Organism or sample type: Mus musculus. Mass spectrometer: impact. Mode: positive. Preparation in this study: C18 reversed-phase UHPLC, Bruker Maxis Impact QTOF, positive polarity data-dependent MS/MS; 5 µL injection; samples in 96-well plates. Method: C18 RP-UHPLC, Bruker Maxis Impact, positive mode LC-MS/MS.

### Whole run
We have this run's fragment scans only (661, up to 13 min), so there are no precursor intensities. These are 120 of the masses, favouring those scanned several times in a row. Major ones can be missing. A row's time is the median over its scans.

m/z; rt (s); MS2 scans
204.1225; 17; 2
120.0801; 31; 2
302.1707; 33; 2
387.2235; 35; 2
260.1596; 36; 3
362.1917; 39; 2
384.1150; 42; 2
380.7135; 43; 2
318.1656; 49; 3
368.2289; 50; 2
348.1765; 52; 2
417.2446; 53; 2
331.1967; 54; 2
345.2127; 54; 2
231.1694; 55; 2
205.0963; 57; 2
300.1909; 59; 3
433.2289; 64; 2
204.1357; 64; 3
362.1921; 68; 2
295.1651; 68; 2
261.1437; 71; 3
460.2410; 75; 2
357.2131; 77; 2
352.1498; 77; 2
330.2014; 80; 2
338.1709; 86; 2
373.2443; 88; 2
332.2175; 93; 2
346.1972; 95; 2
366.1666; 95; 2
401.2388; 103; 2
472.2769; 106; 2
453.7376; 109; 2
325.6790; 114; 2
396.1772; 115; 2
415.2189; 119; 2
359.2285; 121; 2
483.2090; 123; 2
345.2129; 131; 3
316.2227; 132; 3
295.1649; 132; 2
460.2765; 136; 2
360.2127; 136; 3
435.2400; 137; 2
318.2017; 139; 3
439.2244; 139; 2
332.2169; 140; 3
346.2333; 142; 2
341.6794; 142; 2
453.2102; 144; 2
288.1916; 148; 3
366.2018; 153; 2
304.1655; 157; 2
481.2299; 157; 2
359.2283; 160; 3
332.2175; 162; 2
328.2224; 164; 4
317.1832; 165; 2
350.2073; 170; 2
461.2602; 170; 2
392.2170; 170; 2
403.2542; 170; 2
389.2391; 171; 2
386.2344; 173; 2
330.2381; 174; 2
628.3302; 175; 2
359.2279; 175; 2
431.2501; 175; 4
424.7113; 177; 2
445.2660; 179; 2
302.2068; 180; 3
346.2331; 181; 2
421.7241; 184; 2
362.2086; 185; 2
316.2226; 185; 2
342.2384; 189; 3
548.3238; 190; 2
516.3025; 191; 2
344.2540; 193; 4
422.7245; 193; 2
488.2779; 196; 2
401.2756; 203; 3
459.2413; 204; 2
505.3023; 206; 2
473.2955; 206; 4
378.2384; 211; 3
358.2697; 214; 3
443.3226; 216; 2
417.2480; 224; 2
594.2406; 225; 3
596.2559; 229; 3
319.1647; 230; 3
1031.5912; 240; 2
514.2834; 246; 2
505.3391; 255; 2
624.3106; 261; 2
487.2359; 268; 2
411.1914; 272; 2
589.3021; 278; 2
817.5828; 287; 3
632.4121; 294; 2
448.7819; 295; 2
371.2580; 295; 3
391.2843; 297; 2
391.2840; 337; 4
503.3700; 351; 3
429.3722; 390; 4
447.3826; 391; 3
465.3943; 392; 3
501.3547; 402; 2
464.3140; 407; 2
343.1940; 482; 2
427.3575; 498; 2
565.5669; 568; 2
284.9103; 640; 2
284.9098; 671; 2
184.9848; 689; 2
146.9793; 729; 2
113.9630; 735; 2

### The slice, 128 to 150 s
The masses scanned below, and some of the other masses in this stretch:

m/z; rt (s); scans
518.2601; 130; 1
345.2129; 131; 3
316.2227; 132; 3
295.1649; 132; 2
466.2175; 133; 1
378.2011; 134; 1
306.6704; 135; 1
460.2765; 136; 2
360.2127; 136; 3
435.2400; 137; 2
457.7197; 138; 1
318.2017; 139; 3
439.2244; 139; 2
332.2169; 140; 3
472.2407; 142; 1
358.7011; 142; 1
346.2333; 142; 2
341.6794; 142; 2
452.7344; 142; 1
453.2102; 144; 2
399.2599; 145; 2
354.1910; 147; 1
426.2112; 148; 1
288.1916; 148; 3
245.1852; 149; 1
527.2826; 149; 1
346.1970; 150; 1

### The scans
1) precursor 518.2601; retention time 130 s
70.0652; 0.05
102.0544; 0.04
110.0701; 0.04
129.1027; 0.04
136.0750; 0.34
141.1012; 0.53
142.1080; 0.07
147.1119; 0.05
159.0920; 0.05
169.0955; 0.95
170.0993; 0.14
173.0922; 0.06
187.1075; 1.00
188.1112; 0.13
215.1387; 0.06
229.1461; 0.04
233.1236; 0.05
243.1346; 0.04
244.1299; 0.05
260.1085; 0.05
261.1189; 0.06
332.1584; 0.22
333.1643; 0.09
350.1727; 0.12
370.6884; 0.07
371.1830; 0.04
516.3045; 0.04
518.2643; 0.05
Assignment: Ion C25H36N5O7+, likely [M+H]+ of C25H35N5O7; structure open. Likely class: Polypeptides.
Peaks: m/z 70.0652 C4H8N+; m/z 110.0701 C5H8N3+; m/z 136.0750 C8H10NO+; m/z 141.1012 C7H13N2O+; m/z 142.1080 C5H12N5+; m/z 147.1119 C6H15N2O2+; m/z 169.0955 C8H13N2O2+; m/z 187.1075 C8H15N2O3+; m/z 215.1387 C10H19N2O3+; m/z 233.1236 C8H17N4O4+; m/z 332.1584 C17H22N3O4+; m/z 350.1727 C22H24NO3+
Ranked candidates for C25H35N5O7 [M+H]+: 0.08 CC(N)C(=O)N1CCCC1C(=O)NC(Cc1ccc(O)cc1)C(=O)N1CCCC1C(=O)NC(C)C(=O)O (in silico); 0.03 CC(NC(=O)C1CCCN1C(=O)C(C)NC(=O)C1CCCN1C(=O)C(N)Cc1ccc(O)cc1)C(=O)O (in silico); 0.89 none of these

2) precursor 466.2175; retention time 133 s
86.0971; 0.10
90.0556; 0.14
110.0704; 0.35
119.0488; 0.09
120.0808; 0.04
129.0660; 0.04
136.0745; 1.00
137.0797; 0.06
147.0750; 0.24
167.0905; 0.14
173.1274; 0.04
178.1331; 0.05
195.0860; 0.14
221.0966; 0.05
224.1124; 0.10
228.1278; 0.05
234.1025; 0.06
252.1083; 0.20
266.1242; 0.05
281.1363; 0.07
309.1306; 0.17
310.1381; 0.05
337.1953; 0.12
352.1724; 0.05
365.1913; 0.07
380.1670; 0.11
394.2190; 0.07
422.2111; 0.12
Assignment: Fragments with one fitting formula: 147.0750 C5H11N2O3+, 110.0704 C5H8N3+. Possible markers: 110.0704 (histidine immonium). Ranked ion formulas (unconfirmed): C22H32N3O8+ 0.43. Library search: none.

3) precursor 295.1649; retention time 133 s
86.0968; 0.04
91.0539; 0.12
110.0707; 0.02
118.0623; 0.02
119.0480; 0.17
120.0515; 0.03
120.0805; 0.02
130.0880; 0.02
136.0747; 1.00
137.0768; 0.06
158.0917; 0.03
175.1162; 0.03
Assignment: Level 2: H-Tyr-Leu-OH | C15H22N2O4 | [M+H]+ | CC(C)CC(NC(=O)C(N)Cc1ccc(O)cc1)C(=O)O Could also be H-Tyr-Ile-OH (CCC(C)C(NC(=O)C(N)Cc1ccc(O)cc1)C(=O)O). Belongs to Carboxylic acids and derivatives.
Peaks: m/z 86.0968 C5H12N+; m/z 91.0539 C7H7+; m/z 119.0480 C8H7O+; m/z 136.0747 C8H10NO+

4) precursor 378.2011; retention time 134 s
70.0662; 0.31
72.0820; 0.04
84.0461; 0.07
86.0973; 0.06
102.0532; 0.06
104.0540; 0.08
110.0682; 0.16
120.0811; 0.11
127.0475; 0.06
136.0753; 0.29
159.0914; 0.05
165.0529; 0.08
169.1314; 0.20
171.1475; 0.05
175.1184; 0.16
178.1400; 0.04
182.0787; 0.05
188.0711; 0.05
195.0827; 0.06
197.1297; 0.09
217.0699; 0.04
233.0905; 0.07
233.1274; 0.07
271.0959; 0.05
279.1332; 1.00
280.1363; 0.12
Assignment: Ion C19H28N3O5+, likely [M+H]+ of C19H27N3O5; structure open. This scan alone may not settle the call.
Peaks: m/z 136.0753 C8H10NO+; m/z 159.0914 C10H11N2+; m/z 165.0529 C9H9O3+; m/z 171.1475 C9H19N2O+; m/z 233.0905 C12H13N2O3+; m/z 233.1274 C13H17N2O2+; m/z 271.0959 C16H15O4+; m/z 279.1332 C14H19N2O4+ (C5H9NO lost)
Ranked candidates for C19H27N3O5 [M+H]+: 0.47 Val-Pro-Tyr, CC(C)C(N)C(=O)N1CCCC1C(=O)NC(Cc1ccc(O)cc1)C(=O)O; 0.53 none of these

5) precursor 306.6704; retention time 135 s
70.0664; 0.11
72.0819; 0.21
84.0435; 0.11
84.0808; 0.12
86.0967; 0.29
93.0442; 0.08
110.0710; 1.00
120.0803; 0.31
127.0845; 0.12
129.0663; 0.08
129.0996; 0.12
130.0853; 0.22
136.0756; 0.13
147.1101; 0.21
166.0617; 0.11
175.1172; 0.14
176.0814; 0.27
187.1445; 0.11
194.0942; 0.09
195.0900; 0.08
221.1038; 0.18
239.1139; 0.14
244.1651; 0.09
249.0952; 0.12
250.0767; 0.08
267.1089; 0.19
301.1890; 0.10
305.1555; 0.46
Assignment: Fragments with one fitting formula: 93.0442 C5H5N2+, 86.0967 C5H12N+, 84.0808 C5H10N+, 84.0435 C4H6NO+. Possible markers: 86.0967 (leucine or isoleucine immonium). No formula scored well. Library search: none.

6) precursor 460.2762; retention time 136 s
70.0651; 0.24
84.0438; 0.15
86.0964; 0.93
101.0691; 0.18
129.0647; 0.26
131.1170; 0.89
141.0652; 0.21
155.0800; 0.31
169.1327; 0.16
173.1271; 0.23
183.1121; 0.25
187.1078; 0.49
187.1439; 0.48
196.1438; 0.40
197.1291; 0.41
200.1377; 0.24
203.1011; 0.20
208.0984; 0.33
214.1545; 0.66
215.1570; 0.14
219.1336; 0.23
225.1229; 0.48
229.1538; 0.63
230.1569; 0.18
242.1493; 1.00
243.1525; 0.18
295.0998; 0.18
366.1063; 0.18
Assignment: Ion C20H38N5O7+, likely [M+H]+ of C20H37N5O7; structure open.
Peaks: m/z 70.0651 C4H8N+; m/z 84.0438 C4H6NO+; m/z 86.0964 C5H12N+; m/z 129.0647 C5H9N2O2+; m/z 131.1170 C6H15N2O+; m/z 141.0652 C6H9N2O2+; m/z 155.0800 C7H11N2O2+; m/z 169.1327 C9H17N2O+; m/z 173.1271 C8H17N2O2+; m/z 183.1121 C9H15N2O2+; m/z 187.1439 C9H19N2O2+; m/z 196.1438 C10H18N3O+; m/z 200.1377 C9H18N3O2+; m/z 203.1011 C8H15N2O4+; m/z 208.0984 C14H12N2+•; m/z 214.1545 C10H20N3O2+; m/z 219.1336 C9H19N2O4+; m/z 225.1229 C11H17N2O3+; m/z 229.1538 C11H21N2O3+; m/z 242.1493 C11H20N3O3+

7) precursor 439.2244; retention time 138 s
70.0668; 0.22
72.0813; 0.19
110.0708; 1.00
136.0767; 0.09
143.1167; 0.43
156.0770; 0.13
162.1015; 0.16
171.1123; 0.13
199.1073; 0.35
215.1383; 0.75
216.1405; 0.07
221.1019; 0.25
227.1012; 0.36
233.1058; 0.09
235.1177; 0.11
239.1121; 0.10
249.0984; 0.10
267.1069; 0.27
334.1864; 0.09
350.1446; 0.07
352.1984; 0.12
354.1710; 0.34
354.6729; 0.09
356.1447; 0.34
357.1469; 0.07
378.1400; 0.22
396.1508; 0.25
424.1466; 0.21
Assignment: Fragments with one fitting formula: 162.1015 C9H12N3+, 110.0708 C5H8N3+. Possible markers: 110.0708 (histidine immonium). No formula scored well. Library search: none.

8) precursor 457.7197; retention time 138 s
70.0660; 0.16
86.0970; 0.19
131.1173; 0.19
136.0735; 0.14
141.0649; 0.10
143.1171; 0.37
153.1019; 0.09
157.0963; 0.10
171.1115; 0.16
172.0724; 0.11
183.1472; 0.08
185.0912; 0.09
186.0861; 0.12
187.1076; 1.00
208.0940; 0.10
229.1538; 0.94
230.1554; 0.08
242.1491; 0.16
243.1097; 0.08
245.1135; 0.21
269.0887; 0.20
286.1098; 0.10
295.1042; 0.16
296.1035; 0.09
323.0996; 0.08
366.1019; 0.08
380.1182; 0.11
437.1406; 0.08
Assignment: Fragments with one fitting formula: 157.0963 C7H13N2O2+, 153.1019 C8H13N2O+, 143.1171 C7H15N2O+, 141.0649 C6H9N2O2+, 131.1173 C6H15N2O+. No formula scored well. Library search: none.

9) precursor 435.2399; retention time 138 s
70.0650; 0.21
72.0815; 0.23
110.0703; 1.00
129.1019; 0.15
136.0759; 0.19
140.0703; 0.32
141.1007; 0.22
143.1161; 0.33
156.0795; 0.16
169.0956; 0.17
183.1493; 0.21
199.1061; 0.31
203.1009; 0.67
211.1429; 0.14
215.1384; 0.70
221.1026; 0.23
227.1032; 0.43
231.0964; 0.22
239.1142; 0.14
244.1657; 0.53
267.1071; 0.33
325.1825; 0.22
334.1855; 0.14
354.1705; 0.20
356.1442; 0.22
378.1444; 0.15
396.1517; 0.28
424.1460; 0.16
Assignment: Fragments with one fitting formula: 156.0795 C11H10N+, 140.0703 C7H10NO2+, 129.1019 C6H13N2O+, 110.0703 C5H8N3+, 70.0650 C4H8N+. Possible markers: 110.0703 (histidine immonium), 70.0650 (proline immonium). No formula scored well. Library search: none.

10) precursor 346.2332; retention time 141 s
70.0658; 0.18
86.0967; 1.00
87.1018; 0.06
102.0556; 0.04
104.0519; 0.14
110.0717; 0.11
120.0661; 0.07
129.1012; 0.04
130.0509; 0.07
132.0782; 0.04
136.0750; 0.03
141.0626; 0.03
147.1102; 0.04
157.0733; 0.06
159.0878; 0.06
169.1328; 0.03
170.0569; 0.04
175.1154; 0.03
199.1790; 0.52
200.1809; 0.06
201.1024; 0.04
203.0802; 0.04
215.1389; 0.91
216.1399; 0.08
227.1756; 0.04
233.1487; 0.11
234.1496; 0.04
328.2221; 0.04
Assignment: Ion C16H32N3O5+, likely [M+H]+ of C16H31N3O5; structure open.
Peaks: m/z 86.0967 C5H12N+; m/z 199.1790 C11H23N2O+; m/z 233.1487 C10H21N2O4+; m/z 328.2221 C16H30N3O4+ (H2O lost)
Ranked candidates for C16H31N3O5 [M+H]+: 0.09 Ile-Ile-Thr, CCC(C)C(N)C(=O)NC(C(=O)NC(C(=O)O)C(C)O)C(C)CC; 0.05 Leu-Leu-Thr, CC(C)CC(N)C(=O)NC(CC(C)C)C(=O)NC(C(=O)O)C(C)O; 0.03 CCC(C)C(NC(=O)C(N)CC(C)C)C(=O)NC(CCO)C(=O)O (in silico); 0.83 none of these

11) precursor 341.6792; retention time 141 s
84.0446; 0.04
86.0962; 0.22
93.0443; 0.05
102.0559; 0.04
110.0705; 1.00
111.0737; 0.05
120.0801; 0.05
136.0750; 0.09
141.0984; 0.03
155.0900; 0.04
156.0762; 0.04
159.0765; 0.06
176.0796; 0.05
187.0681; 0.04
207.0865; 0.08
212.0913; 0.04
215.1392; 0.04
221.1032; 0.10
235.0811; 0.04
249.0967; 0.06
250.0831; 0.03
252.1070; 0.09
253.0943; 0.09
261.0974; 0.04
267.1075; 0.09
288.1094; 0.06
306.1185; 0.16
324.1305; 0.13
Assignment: Fragments with one fitting formula: 136.0750 C8H10NO+, 110.0705 C5H8N3+, 86.0962 C5H12N+. Possible markers: 110.0705 (histidine immonium), 86.0962 (leucine or isoleucine immonium). No formula scored well. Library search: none.

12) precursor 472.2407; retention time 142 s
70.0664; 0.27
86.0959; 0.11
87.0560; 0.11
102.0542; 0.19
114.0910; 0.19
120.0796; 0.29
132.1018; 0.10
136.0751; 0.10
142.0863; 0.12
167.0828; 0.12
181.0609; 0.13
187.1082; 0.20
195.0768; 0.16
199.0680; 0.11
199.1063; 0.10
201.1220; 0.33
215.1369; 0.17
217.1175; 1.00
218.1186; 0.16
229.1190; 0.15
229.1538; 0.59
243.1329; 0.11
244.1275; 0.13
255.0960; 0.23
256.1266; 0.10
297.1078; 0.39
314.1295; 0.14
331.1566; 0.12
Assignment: Ion C20H34N5O8+, likely [M+H]+ of C20H33N5O8; structure open.
Peaks: m/z 86.0959 C5H12N+; m/z 102.0542 C4H8NO2+; m/z 114.0910 C6H12NO+; m/z 132.1018 C6H14NO2+; m/z 136.0751 C8H10NO+; m/z 142.0863 C7H12NO2+; m/z 199.1063 C9H15N2O3+; m/z 201.1220 C9H17N2O3+; m/z 215.1369 C10H19N2O3+; m/z 217.1175 C9H17N2O4+; m/z 229.1190 C13H15N3O+•; m/z 229.1538 C11H21N2O3+; m/z 243.1329 C11H19N2O4+; m/z 244.1275 C10H18N3O4+; m/z 255.0960 C11H15N2O5+; m/z 256.1266 C11H18N3O4+; m/z 297.1078 C13H17N2O6+; m/z 314.1295 C8H20N5O8+
Ranked candidates for C20H33N5O8 [M+H]+: 0.17 CC(=O)NC(C(=O)NC(CC(N)=O)C(=O)N1CCCC1C(=O)NC(C(=O)O)C(C)O)C(C)C (in silico); 0.83 none of these

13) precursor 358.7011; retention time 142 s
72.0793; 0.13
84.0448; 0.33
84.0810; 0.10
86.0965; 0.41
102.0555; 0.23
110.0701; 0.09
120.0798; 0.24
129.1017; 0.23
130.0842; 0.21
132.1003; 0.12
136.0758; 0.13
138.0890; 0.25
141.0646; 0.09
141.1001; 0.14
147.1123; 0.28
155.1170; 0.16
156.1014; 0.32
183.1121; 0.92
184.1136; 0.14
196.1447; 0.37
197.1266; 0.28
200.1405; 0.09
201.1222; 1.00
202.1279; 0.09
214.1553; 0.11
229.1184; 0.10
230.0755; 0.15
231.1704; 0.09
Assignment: Fragments with one fitting formula: 156.1014 C8H14NO2+, 155.1170 C8H15N2O+, 147.1123 C6H15N2O2+, 141.0646 C6H9N2O2+, 129.1017 C6H13N2O+, 110.0701 C5H8N3+, 86.0965 C5H12N+, 84.0810 C5H10N+. Possible markers: 86.0965 (leucine or isoleucine immonium). No formula scored well. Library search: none.

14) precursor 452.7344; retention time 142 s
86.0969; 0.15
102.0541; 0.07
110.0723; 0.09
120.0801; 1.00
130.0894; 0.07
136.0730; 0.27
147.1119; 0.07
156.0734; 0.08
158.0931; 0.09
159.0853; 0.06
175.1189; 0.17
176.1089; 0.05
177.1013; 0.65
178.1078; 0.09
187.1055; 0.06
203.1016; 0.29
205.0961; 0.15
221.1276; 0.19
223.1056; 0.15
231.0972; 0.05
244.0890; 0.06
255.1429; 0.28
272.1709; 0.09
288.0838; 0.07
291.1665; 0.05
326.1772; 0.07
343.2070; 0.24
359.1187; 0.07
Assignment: Fragments with one fitting formula: 147.1119 C6H15N2O2+, 102.0541 C4H8NO2+. No formula scored well. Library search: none.

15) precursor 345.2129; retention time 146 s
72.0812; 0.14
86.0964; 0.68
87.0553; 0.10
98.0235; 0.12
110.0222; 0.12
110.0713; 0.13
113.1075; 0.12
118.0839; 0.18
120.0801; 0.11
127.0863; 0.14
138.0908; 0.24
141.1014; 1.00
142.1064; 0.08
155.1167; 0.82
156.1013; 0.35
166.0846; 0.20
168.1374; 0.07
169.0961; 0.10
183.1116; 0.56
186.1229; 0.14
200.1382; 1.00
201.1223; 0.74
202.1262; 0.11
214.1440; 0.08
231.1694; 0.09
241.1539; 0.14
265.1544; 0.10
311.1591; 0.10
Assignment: Ion C15H29N4O5+, likely [M+H]+ of C15H28N4O5; structure open.
Peaks: m/z 72.0812 C4H10N+; m/z 86.0964 C5H12N+; m/z 87.0553 C3H7N2O+; m/z 98.0235 C4H4NO2+; m/z 110.0222 C5H4NO2+; m/z 110.0713 C5H8N3+; m/z 113.1075 C6H13N2+; m/z 127.0863 C6H11N2O+; m/z 138.0908 C8H12NO+; m/z 141.1014 C7H13N2O+; m/z 155.1167 C8H15N2O+; m/z 156.1013 C8H14NO2+; m/z 166.0846 C9H12NO2+; m/z 168.1374 C10H18NO+; m/z 169.0961 C8H13N2O2+; m/z 183.1116 C9H15N2O2+; m/z 186.1229 C8H16N3O2+; m/z 200.1382 C9H18N3O2+; m/z 201.1223 C9H17N2O3+; m/z 231.1694 C11H23N2O3+; m/z 241.1539 C12H21N2O3+; m/z 265.1544 C14H21N2O3+
Ranked candidates for C15H28N4O5 [M+H]+: 0.15 Asn-Leu-Val, CC(C)CC(NC(=O)C(N)CC(N)=O)C(=O)NC(C(=O)O)C(C)C; 0.11 Asn-Ile-Val, CCC(C)C(NC(=O)C(N)CC(N)=O)C(=O)NC(C(=O)O)C(C)C; 0.74 none of these

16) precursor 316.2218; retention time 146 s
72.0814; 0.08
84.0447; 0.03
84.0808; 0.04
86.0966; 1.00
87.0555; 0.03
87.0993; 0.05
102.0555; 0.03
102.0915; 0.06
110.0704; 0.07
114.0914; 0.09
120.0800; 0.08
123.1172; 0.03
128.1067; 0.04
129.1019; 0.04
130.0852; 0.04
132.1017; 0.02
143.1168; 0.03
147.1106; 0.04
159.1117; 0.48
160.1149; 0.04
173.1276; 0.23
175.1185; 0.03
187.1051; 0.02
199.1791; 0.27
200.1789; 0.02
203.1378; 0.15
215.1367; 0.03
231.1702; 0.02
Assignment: Ion C15H30N3O4+, likely [M+H]+ of C15H29N3O4; structure open.
Peaks: m/z 84.0808 C5H10N+; m/z 86.0966 C5H12N+; m/z 102.0915 C5H12NO+; m/z 110.0704 C5H8N3+; m/z 114.0914 C6H12NO+; m/z 130.0852 C6H12NO2+; m/z 159.1117 C7H15N2O2+; m/z 173.1276 C8H17N2O2+; m/z 199.1791 C11H23N2O+; m/z 203.1378 C9H19N2O3+

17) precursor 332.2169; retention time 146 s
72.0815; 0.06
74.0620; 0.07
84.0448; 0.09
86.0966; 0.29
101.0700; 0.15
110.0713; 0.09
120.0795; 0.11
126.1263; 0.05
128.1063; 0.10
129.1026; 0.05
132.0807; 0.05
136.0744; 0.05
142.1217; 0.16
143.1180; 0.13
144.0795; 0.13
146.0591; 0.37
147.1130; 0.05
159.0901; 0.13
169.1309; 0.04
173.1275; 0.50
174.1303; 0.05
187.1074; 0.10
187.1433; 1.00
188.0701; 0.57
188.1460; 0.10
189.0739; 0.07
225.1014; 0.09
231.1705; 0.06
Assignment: Ion C15H30N3O5+, likely [M+H]+ of C15H29N3O5; structure open.
Peaks: m/z 84.0448 C4H6NO+; m/z 86.0966 C5H12N+; m/z 101.0700 C4H9N2O+; m/z 110.0713 C5H8N3+; m/z 126.1263 C8H16N+; m/z 128.1063 C7H14NO+; m/z 132.0807 C9H10N+; m/z 136.0744 C8H10NO+; m/z 142.1217 C8H16NO+; m/z 143.1180 C7H15N2O+; m/z 144.0795 C10H10N+; m/z 146.0591 C9H8NO+; m/z 159.0901 C10H11N2+; m/z 173.1275 C8H17N2O2+; m/z 187.1074 C8H15N2O3+; m/z 187.1433 C9H19N2O2+
Ranked candidates for C15H29N3O5 [M+H]+: 0.10 Thr-Ile-Val, CCC(C)C(NC(=O)C(N)C(C)O)C(=O)NC(C(=O)O)C(C)C; 0.05 Thr-Leu-Val, CC(C)CC(NC(=O)C(N)C(C)O)C(=O)NC(C(=O)O)C(C)C; 0.85 none of these

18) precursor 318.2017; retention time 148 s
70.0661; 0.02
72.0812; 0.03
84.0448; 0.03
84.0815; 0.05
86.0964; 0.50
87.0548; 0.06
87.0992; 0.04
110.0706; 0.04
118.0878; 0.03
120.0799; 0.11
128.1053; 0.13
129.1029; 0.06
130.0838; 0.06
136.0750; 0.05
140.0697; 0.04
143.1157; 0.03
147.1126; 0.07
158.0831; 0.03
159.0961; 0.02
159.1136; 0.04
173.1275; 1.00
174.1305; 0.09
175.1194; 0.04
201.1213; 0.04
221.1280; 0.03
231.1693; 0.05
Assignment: Ion C14H28N3O5+, likely [M+H]+ of C14H27N3O5; structure open. Likely class: Carboxylic acids and derivatives.
Peaks: m/z 86.0964 C5H12N+; m/z 87.0548 C3H7N2O+; m/z 110.0706 C5H8N3+; m/z 128.1053 C7H14NO+; m/z 136.0750 C8H10NO+; m/z 147.1126 C6H15N2O2+; m/z 173.1275 C8H17N2O2+; m/z 231.1693 C11H23N2O3+ (C3H5NO2 lost)
Ranked candidates for C14H27N3O5 [M+H]+: 0.19 Ser-Leu-Val, CC(C)CC(NC(=O)C(N)CO)C(=O)NC(C(=O)O)C(C)C; 0.11 Ser-Ile-Val, CCC(C)C(NC(=O)C(N)CO)C(=O)NC(C(=O)O)C(C)C; 0.70 none of these

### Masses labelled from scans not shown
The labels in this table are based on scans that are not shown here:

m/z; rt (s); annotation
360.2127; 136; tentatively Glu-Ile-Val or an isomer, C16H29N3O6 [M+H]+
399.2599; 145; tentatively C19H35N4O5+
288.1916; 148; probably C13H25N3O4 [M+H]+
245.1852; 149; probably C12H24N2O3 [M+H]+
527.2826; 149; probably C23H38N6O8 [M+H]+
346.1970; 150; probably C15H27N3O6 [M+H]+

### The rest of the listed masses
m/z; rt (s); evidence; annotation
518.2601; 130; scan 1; probably C25H35N5O7 [M+H]+
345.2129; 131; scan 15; probably C15H28N4O5 [M+H]+
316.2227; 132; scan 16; probably C15H29N3O4 [M+H]+
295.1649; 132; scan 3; putatively H-Tyr-Leu-OH or an isomer, C15H22N2O4 [M+H]+
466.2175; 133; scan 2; unknown
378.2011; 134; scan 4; probably C19H27N3O5 [M+H]+
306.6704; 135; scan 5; unknown
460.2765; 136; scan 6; probably C20H37N5O7 [M+H]+
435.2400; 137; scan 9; unknown
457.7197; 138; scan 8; unknown
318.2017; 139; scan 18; probably C14H27N3O5 [M+H]+
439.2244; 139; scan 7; unknown
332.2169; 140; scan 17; probably C15H29N3O5 [M+H]+
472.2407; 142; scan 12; probably C20H33N5O8 [M+H]+
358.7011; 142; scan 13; unknown
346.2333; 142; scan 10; probably C16H31N3O5 [M+H]+
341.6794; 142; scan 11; unknown
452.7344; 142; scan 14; unknown
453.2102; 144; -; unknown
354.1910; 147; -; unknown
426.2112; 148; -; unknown